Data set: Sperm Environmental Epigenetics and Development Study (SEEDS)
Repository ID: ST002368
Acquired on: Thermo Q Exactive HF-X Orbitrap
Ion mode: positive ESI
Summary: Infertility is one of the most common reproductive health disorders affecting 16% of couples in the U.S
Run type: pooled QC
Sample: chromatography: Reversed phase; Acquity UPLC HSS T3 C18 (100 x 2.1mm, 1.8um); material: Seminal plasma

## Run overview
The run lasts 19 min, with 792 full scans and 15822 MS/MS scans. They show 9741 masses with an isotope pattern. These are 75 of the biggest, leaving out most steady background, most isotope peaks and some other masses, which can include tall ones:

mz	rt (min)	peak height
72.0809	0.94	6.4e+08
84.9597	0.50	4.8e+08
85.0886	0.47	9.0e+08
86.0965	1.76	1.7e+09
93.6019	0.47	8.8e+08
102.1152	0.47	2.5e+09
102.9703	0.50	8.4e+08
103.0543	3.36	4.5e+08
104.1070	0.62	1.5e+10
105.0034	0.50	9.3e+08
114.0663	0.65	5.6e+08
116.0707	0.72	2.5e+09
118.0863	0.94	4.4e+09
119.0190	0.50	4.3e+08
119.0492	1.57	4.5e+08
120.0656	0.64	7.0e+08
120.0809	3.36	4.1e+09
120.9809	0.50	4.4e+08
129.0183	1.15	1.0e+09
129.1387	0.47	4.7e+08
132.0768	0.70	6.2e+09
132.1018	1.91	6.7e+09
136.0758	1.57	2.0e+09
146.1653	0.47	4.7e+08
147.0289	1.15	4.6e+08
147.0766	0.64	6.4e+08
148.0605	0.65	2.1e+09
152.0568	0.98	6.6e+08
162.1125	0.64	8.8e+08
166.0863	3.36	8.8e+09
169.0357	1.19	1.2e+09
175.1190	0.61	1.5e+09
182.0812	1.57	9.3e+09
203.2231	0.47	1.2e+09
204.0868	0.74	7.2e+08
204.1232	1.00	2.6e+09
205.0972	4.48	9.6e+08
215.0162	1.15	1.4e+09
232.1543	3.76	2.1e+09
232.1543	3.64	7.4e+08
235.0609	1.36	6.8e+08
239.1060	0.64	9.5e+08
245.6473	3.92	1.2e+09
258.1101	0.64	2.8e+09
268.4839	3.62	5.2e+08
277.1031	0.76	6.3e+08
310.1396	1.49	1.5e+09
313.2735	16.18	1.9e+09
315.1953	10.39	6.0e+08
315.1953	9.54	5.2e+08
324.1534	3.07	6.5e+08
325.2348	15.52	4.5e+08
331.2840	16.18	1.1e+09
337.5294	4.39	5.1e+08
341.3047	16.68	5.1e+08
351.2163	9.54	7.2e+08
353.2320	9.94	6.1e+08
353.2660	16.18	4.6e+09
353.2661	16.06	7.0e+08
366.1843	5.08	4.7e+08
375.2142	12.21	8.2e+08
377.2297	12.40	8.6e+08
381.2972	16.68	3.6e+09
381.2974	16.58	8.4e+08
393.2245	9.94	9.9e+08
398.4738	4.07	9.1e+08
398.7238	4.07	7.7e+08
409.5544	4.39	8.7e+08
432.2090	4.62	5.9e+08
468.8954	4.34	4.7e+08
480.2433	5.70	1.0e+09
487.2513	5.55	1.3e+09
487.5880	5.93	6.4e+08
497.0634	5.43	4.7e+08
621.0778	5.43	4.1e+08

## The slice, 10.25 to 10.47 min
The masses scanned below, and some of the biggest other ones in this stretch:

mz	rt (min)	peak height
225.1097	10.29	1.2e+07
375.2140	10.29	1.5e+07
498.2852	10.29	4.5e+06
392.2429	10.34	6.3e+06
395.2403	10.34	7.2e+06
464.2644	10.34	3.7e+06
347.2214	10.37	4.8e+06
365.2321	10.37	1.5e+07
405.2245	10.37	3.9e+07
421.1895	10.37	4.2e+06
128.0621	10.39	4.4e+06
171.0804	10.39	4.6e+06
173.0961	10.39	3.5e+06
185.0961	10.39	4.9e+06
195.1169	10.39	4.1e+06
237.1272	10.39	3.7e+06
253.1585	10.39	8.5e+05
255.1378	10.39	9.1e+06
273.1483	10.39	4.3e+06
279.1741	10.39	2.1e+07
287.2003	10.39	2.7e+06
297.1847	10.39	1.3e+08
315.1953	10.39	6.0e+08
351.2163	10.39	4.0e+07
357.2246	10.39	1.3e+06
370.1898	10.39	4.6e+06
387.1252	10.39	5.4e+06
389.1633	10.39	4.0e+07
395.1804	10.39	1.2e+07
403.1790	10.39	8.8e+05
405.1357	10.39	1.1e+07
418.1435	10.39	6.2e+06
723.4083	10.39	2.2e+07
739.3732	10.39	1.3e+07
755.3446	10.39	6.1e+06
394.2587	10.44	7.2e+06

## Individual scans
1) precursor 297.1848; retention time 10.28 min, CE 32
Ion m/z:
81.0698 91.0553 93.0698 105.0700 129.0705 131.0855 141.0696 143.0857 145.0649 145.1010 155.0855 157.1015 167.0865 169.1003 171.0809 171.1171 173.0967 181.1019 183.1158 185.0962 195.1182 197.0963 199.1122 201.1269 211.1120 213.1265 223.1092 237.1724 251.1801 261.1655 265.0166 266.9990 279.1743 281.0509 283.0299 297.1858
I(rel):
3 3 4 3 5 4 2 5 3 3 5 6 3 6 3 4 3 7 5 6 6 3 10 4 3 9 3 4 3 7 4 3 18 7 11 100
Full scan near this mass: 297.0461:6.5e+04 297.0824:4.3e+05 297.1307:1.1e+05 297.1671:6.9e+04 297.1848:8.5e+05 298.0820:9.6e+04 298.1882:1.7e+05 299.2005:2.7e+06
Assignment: Ion formula C20H25O2+; adduct and structure open. Confidence 1.00.
Peak assignments:
  m/z 297.1858 precursor
  m/z 279.1743 C20H23O+ (H2O lost)
  m/z 251.1801 C19H23+ (CH2O2 lost)
  m/z 211.1120 C15H15O+ (C5H10O lost)
  m/z 201.1269 C14H17O+ (C6H8O lost)
  m/z 199.1122 C14H15O+ (C6H10O lost)
  m/z 197.0963 C14H13O+ (C6H12O lost)
  m/z 185.0962 C13H13O+ (C7H12O lost)
  m/z 181.1019 C14H13+ (C6H12O2 lost)
  m/z 173.0967 C12H13O+ (C8H12O lost)
  m/z 171.1171 C13H15+ (C7H10O2 lost)
  m/z 171.0809 C12H11O+ (C8H14O lost)
  m/z 169.1003 C13H13+ (C7H12O2 lost)
  m/z 167.0865 C13H11+ (C7H14O2 lost)
  m/z 157.1015 C12H13+ (C8H12O2 lost)
  m/z 155.0855 C12H11+ (C8H14O2 lost)
  m/z 145.1010 C11H13+ (C9H12O2 lost)
  m/z 145.0649 C10H9O+ (C10H16O lost)
  m/z 143.0857 C11H11+ (C9H14O2 lost)
  m/z 141.0696 C11H9+ (C9H16O2 lost)
  m/z 131.0855 C10H11+ (C10H14O2 lost)
  m/z 129.0705 C10H9+ (C10H16O2 lost)
  m/z 105.0700 C8H9+ (C12H16O2 lost)
  m/z 93.0698 C7H9+
  m/z 81.0698 C6H9+

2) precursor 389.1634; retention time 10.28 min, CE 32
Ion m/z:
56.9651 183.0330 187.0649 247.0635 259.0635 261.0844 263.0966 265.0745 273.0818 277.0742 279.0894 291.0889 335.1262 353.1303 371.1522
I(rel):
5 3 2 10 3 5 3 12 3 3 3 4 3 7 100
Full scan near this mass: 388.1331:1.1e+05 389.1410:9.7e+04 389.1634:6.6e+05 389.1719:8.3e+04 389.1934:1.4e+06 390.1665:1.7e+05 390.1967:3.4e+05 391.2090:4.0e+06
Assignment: Reads as metal adduct ion. Confidence 0.52. The spectrum may be mixed.

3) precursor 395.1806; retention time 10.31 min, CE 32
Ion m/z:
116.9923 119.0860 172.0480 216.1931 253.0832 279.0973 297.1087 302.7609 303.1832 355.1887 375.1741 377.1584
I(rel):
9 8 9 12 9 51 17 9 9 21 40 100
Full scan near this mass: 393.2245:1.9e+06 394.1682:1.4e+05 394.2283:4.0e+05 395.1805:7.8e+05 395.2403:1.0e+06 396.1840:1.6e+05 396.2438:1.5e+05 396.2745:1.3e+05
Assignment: Precursor loses HF to 375.1741. Fragments with one fitting formula: 119.0860 C9H11+. The spectrum may be mixed.

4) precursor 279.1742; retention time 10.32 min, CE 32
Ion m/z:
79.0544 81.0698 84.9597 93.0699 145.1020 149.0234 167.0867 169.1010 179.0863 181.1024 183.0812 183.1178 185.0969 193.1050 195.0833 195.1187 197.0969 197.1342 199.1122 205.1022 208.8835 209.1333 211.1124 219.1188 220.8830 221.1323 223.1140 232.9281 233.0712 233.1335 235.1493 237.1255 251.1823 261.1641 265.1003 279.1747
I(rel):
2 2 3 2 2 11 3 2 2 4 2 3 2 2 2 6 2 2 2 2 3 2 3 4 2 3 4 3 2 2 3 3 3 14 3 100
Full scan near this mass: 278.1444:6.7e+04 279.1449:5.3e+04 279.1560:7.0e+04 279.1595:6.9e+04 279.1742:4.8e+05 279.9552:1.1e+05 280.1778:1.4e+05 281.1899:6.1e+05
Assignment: Ion formula C20H23O+; adduct and structure open. Another ion of the same compound would help confirm this.

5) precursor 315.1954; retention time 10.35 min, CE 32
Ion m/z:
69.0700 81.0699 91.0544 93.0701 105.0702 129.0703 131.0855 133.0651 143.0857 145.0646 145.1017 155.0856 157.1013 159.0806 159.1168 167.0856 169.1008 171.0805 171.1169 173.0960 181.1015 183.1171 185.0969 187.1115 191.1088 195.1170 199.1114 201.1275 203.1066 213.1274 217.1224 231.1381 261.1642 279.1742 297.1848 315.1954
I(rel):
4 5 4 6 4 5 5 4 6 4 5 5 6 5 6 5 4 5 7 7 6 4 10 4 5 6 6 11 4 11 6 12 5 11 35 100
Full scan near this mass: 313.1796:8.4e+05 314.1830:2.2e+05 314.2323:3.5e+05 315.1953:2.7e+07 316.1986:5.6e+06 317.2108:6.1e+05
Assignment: Ion formula C20H27O3+; adduct and structure open. Confidence 1.00.
Peak assignments:
  m/z 315.1954 precursor
  m/z 297.1848 C20H25O2+ (H2O lost)
  m/z 279.1742 C20H23O+ (2 H2O lost)
  m/z 261.1642 C20H21+ (3 H2O lost)
  m/z 231.1381 C15H19O2+ (C5H8O lost)
  m/z 217.1224 C14H17O2+ (C6H10O lost)
  m/z 213.1274 C15H17O+ (C5H10O2 lost)
  m/z 203.1066 C13H15O2+ (C7H12O lost)
  m/z 201.1275 C14H17O+ (C6H10O2 lost)
  m/z 199.1114 C14H15O+ (C6H12O2 lost)
  m/z 195.1170 C15H15+ (C5H12O3 lost)
  m/z 187.1115 C13H15O+ (C7H12O2 lost)
  m/z 185.0969 C13H13O+ (C7H14O2 lost)
  m/z 183.1171 C14H15+ (C6H12O3 lost)
  m/z 181.1015 C14H13+ (C6H14O3 lost)
  m/z 173.0960 C12H13O+ (C8H14O2 lost)
  m/z 171.1169 C13H15+ (C7H12O3 lost)
  m/z 171.0805 C12H11O+ (C8H16O2 lost)
  m/z 169.1008 C13H13+ (C7H14O3 lost)
  m/z 167.0856 C13H11+ (C7H16O3 lost)
  m/z 159.1168 C12H15+ (C8H12O3 lost)
  m/z 159.0806 C11H11O+ (C9H16O2 lost)
  m/z 157.1013 C12H13+ (C8H14O3 lost)
  m/z 155.0856 C12H11+ (C8H16O3 lost)
  m/z 145.1017 C11H13+ (C9H14O3 lost)
  m/z 145.0646 C10H9O+ (C10H18O2 lost)
  m/z 143.0857 C11H11+ (C9H16O3 lost)
  m/z 133.0651 C9H9O+ (C11H18O2 lost)
  m/z 131.0855 C10H11+ (C10H16O3 lost)
  m/z 129.0703 C10H9+ (C10H18O3 lost)
  m/z 105.0702 C8H9+
  m/z 93.0701 C7H9+
  m/z 91.0544 C7H7+
  m/z 81.0699 C6H9+
  m/z 69.0700 C5H9+

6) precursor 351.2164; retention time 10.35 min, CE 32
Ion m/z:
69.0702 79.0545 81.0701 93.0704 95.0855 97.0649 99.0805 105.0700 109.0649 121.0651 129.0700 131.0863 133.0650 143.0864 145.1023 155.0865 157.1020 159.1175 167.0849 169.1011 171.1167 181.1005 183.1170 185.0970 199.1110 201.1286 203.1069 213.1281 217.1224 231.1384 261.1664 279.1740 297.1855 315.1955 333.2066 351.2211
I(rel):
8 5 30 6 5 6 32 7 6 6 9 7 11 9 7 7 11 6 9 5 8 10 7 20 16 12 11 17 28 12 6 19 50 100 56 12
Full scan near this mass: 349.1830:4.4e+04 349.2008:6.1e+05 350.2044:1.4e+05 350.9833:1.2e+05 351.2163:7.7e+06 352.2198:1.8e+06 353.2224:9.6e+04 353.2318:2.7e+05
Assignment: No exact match. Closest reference: 13,14-dihydro-15-keto Prostaglandin D2, CCCCCC(=O)CCC1C(=O)CC(O)C1CC=CCCCC(=O)O ([M+H]+ 353.2323), shifted by -2.0157 (-H2). 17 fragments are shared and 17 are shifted. Formula C20H30O5, [M+H]+. The formula is firmer than the structure.
Peak assignments:
  m/z 351.2211 precursor
  m/z 333.2066 C20H29O4+ (H2O lost)
  m/z 315.1955 C20H27O3+ (2 H2O lost)
  m/z 297.1855 C20H25O2+ (3 H2O lost)
  m/z 279.1740 C20H23O+
  m/z 231.1384 C15H19O2+ (C5H12O3 lost)
  m/z 217.1224 C14H17O2+ (C6H14O3 lost)
  m/z 203.1069 C13H15O2+ (C7H16O3 lost)
  m/z 185.0970 C13H13O+
  m/z 183.1170 C14H15+
  m/z 181.1005 C14H13+
  m/z 169.1011 C13H13+
  m/z 167.0849 C13H11+
  m/z 159.1175 C12H15+ (C8H16O5 lost)
  m/z 157.1020 C12H13+ (C8H18O5 lost)
  m/z 155.0865 C12H11+
  m/z 145.1023 C11H13+
  m/z 143.0864 C11H11+
  m/z 133.0650 C9H9O+
  m/z 131.0863 C10H11+
  m/z 129.0700 C10H9+
  m/z 121.0651 C8H9O+
  m/z 109.0649 C7H9O+
  m/z 105.0700 C8H9+
  m/z 99.0805 C6H11O+
  m/z 97.0649 C6H9O+
  m/z 93.0704 C7H9+
  m/z 79.0545 C6H7+
  m/z 69.0702 C5H9+

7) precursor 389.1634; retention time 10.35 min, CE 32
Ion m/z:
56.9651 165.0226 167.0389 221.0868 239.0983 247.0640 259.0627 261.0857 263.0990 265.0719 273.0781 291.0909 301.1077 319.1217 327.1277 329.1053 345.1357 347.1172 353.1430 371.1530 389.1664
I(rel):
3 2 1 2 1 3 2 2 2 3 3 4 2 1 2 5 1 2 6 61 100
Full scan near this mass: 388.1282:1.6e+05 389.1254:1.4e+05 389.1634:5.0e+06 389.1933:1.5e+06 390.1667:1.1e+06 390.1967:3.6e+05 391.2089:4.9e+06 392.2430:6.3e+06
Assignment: Reads as metal adduct ion. Confidence 0.52.

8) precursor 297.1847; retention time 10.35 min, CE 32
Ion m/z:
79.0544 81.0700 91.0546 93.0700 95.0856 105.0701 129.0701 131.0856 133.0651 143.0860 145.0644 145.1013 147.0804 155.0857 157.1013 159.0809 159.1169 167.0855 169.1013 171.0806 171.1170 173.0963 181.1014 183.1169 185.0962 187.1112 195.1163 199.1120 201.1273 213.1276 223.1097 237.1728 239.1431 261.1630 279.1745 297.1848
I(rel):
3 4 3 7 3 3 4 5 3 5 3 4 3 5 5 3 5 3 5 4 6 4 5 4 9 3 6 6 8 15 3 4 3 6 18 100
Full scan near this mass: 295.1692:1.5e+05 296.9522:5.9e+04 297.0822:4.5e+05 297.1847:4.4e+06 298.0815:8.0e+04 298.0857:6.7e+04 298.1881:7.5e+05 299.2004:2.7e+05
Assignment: Elutes with scan 5, and together they fit one molecule, C20H26O3, as [M+H]+ there and [M+H-H2O]+ here. So this ion is probably C20H25O2+.
Peak assignments:
  m/z 297.1848 precursor
  m/z 279.1745 C20H23O+ (H2O lost)
  m/z 261.1630 C20H21+ (2 H2O lost)
  m/z 239.1431 C17H19O+ (C3H6O lost)
  m/z 213.1276 C15H17O+ (C5H8O lost)
  m/z 201.1273 C14H17O+ (C6H8O lost)
  m/z 199.1120 C14H15O+ (C6H10O lost)
  m/z 195.1163 C15H15+ (C5H10O2 lost)
  m/z 187.1112 C13H15O+ (C7H10O lost)
  m/z 185.0962 C13H13O+ (C7H12O lost)
  m/z 183.1169 C14H15+ (C6H10O2 lost)
  m/z 181.1014 C14H13+ (C6H12O2 lost)
  m/z 173.0963 C12H13O+ (C8H12O lost)
  m/z 171.1170 C13H15+ (C7H10O2 lost)
  m/z 171.0806 C12H11O+ (C8H14O lost)
  m/z 169.1013 C13H13+ (C7H12O2 lost)
  m/z 167.0855 C13H11+ (C7H14O2 lost)
  m/z 159.1169 C12H15+ (C8H10O2 lost)
  m/z 159.0809 C11H11O+ (C9H14O lost)
  m/z 157.1013 C12H13+ (C8H12O2 lost)
  m/z 155.0857 C12H11+ (C8H14O2 lost)
  m/z 147.0804 C10H11O+ (C10H14O lost)
  m/z 145.1013 C11H13+ (C9H12O2 lost)
  m/z 145.0644 C10H9O+ (C10H16O lost)
  m/z 143.0860 C11H11+ (C9H14O2 lost)
  m/z 133.0651 C9H9O+ (C11H16O lost)
  m/z 131.0856 C10H11+ (C10H14O2 lost)
  m/z 129.0701 C10H9+ (C10H16O2 lost)
  m/z 105.0701 C8H9+ (C12H16O2 lost)
  m/z 95.0856 C7H11+
  m/z 93.0700 C7H9+
  m/z 91.0546 C7H7+
  m/z 81.0700 C6H9+
  m/z 79.0544 C6H7+

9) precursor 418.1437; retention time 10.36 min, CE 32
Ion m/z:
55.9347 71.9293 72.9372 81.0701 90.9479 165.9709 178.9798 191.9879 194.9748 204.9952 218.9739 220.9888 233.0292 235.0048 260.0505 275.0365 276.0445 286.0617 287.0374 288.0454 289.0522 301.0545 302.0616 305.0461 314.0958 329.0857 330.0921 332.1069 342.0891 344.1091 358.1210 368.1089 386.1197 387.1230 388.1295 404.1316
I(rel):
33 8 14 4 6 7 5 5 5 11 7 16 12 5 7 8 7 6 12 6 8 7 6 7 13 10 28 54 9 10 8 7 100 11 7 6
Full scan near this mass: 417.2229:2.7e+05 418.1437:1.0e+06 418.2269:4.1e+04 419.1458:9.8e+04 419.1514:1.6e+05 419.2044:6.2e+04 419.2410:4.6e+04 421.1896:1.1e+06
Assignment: Reads as iron adduct ion (FeC18H33NO4Cl+). Confidence 0.77.

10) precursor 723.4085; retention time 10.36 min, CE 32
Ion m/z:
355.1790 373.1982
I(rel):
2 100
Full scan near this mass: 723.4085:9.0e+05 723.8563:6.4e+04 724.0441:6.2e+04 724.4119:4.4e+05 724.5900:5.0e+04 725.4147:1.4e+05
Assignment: Appears at about the same time as scan 6, and the two masses fit one molecule, C20H30O5, as [M+H]+ there and [2M+Na]+ here. So this ion is probably C40H60NaO10+.
Peak assignments:
  m/z 373.1982 C20H30NaO5+

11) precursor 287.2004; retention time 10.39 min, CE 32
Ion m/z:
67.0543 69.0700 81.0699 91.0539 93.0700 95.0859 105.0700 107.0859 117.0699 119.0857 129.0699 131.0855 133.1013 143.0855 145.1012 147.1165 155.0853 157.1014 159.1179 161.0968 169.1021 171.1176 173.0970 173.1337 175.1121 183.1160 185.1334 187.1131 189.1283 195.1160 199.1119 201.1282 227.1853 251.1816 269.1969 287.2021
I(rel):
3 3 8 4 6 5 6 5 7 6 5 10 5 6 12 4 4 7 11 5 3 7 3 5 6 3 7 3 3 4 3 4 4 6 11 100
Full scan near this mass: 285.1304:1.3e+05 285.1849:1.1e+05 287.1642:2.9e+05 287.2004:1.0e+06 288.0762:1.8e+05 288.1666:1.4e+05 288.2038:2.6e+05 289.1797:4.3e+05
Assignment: Ion formula C19H27O2+; adduct and structure open. Confidence 0.99.
Peak assignments:
  m/z 287.2021 precursor
  m/z 201.1282 C14H17O+ (C5H10O lost)
  m/z 199.1119 C14H15O+ (C5H12O lost)
  m/z 189.1283 C13H17O+ (C6H10O lost)
  m/z 185.1334 C14H17+ (C5H10O2 lost)
  m/z 183.1160 C14H15+ (C5H12O2 lost)
  m/z 175.1121 C12H15O+ (C7H12O lost)
  m/z 173.0970 C12H13O+ (C7H14O lost)
  m/z 171.1176 C13H15+ (C6H12O2 lost)
  m/z 169.1021 C13H13+ (C6H14O2 lost)
  m/z 161.0968 C11H13O+ (C8H14O lost)
  m/z 159.1179 C12H15+ (C7H12O2 lost)
  m/z 157.1014 C12H13+ (C7H14O2 lost)
  m/z 155.0853 C12H11+ (C7H16O2 lost)
  m/z 147.1165 C11H15+ (C8H12O2 lost)
  m/z 145.1012 C11H13+ (C8H14O2 lost)
  m/z 143.0855 C11H11+ (C8H16O2 lost)
  m/z 133.1013 C10H13+ (C9H14O2 lost)
  m/z 131.0855 C10H11+ (C9H16O2 lost)
  m/z 129.0699 C10H9+ (C9H18O2 lost)
  m/z 119.0857 C9H11+ (C10H16O2 lost)
  m/z 117.0699 C9H9+ (C10H18O2 lost)
  m/z 107.0859 C8H11+ (C11H16O2 lost)
  m/z 105.0700 C8H9+ (C11H18O2 lost)
  m/z 95.0859 C7H11+ (C12H16O2 lost)
  m/z 93.0700 C7H9+ (C12H18O2 lost)
  m/z 91.0539 C7H7+ (C12H20O2 lost)
  m/z 81.0699 C6H9+
  m/z 69.0700 C5H9+
  m/z 67.0543 C5H7+

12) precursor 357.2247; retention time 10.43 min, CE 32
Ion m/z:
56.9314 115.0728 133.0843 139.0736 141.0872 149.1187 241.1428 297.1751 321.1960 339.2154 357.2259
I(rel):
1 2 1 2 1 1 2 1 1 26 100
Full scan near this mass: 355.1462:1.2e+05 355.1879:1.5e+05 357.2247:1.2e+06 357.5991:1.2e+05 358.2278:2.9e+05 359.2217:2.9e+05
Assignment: Precursor loses H2O to 339.2154.

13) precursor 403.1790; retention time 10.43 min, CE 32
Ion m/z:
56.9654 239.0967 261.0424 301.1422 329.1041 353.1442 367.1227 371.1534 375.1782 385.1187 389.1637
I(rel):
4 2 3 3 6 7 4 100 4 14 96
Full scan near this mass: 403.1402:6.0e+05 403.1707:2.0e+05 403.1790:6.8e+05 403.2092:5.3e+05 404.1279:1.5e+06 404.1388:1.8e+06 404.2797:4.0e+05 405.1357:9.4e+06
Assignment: Precursor loses CH4O to 371.1534. Tentative formulas, best first: C20H27N4O3S+, score 0.10. The spectrum may be mixed.

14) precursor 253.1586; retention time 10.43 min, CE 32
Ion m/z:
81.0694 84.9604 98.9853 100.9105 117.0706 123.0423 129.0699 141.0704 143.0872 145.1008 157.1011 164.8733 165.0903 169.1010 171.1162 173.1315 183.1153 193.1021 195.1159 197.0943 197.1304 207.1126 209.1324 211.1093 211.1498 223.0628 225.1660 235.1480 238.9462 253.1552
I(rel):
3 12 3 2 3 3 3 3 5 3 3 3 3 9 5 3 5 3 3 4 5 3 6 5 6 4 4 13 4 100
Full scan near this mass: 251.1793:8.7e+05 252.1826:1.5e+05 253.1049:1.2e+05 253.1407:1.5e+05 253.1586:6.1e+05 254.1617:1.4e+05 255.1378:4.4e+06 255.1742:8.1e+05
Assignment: Precursor loses H2O to 235.1480. Fragments with one fitting formula: 169.1010 C13H13+, 157.1011 C12H13+, 145.1008 C11H13+, 141.0704 C11H9+, 129.0699 C10H9+, 117.0706 C9H9+, 81.0694 C6H9+.

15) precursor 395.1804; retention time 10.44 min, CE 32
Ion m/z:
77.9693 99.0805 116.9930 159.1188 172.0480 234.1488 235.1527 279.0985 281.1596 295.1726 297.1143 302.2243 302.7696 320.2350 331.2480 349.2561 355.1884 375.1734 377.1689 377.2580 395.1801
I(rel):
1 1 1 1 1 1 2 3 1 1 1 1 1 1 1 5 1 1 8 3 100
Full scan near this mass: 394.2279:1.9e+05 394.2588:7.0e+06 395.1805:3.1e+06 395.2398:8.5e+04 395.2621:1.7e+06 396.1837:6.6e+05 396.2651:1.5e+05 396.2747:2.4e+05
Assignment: Comes out with scan 6, and the two masses fit one molecule, C20H30O5, as [M+H]+ there and [M+2Na-H]+ here. Without that clue: Precursor loses HF to 375.1734. Fragments with one fitting formula: 99.0805 C6H11O+.

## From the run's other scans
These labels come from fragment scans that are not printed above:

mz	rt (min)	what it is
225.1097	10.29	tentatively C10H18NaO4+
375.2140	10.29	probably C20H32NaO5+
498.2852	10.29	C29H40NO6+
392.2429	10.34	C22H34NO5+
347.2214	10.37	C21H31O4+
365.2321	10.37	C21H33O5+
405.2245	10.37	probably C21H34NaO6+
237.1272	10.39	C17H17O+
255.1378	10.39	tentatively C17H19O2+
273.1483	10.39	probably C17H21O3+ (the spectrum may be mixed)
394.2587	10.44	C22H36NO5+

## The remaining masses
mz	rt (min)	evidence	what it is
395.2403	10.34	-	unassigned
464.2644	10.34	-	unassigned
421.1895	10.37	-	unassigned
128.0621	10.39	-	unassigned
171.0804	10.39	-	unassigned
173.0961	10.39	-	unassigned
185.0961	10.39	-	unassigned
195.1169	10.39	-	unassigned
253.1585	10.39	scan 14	unassigned
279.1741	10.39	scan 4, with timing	C20H23O+, probably an in-source fragment of the molecule that gives 351.2163 (C20H30O5)
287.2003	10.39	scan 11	C19H27O2+
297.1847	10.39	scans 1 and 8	C20H25O2+
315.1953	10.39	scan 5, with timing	probably [M+H-2H2O]+ of the molecule that gives 351.2163 (C20H30O5)
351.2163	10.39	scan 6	probably C20H30O5 [M+H]+
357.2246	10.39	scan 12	unassigned
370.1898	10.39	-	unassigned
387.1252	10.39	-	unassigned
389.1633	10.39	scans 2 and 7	probably a metal adduct ion
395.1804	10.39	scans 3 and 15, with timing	probably [M+2Na-H]+ of the molecule that gives 351.2163 (C20H30O5)
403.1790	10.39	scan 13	unassigned
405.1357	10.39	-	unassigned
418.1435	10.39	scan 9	probably an iron adduct ion
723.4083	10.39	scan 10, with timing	probably [2M+Na]+ of the molecule that gives 351.2163 (C20H30O5)
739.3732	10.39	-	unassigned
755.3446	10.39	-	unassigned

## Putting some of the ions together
- At 10.39 min, 5 masses probably come from one molecule, C20H30O5: 351.2163 [M+H]+, 315.1953 [M+H-2H2O]+, 395.1804 [M+2Na-H]+, 723.4083 [2M+Na]+ and 279.1741 fragment.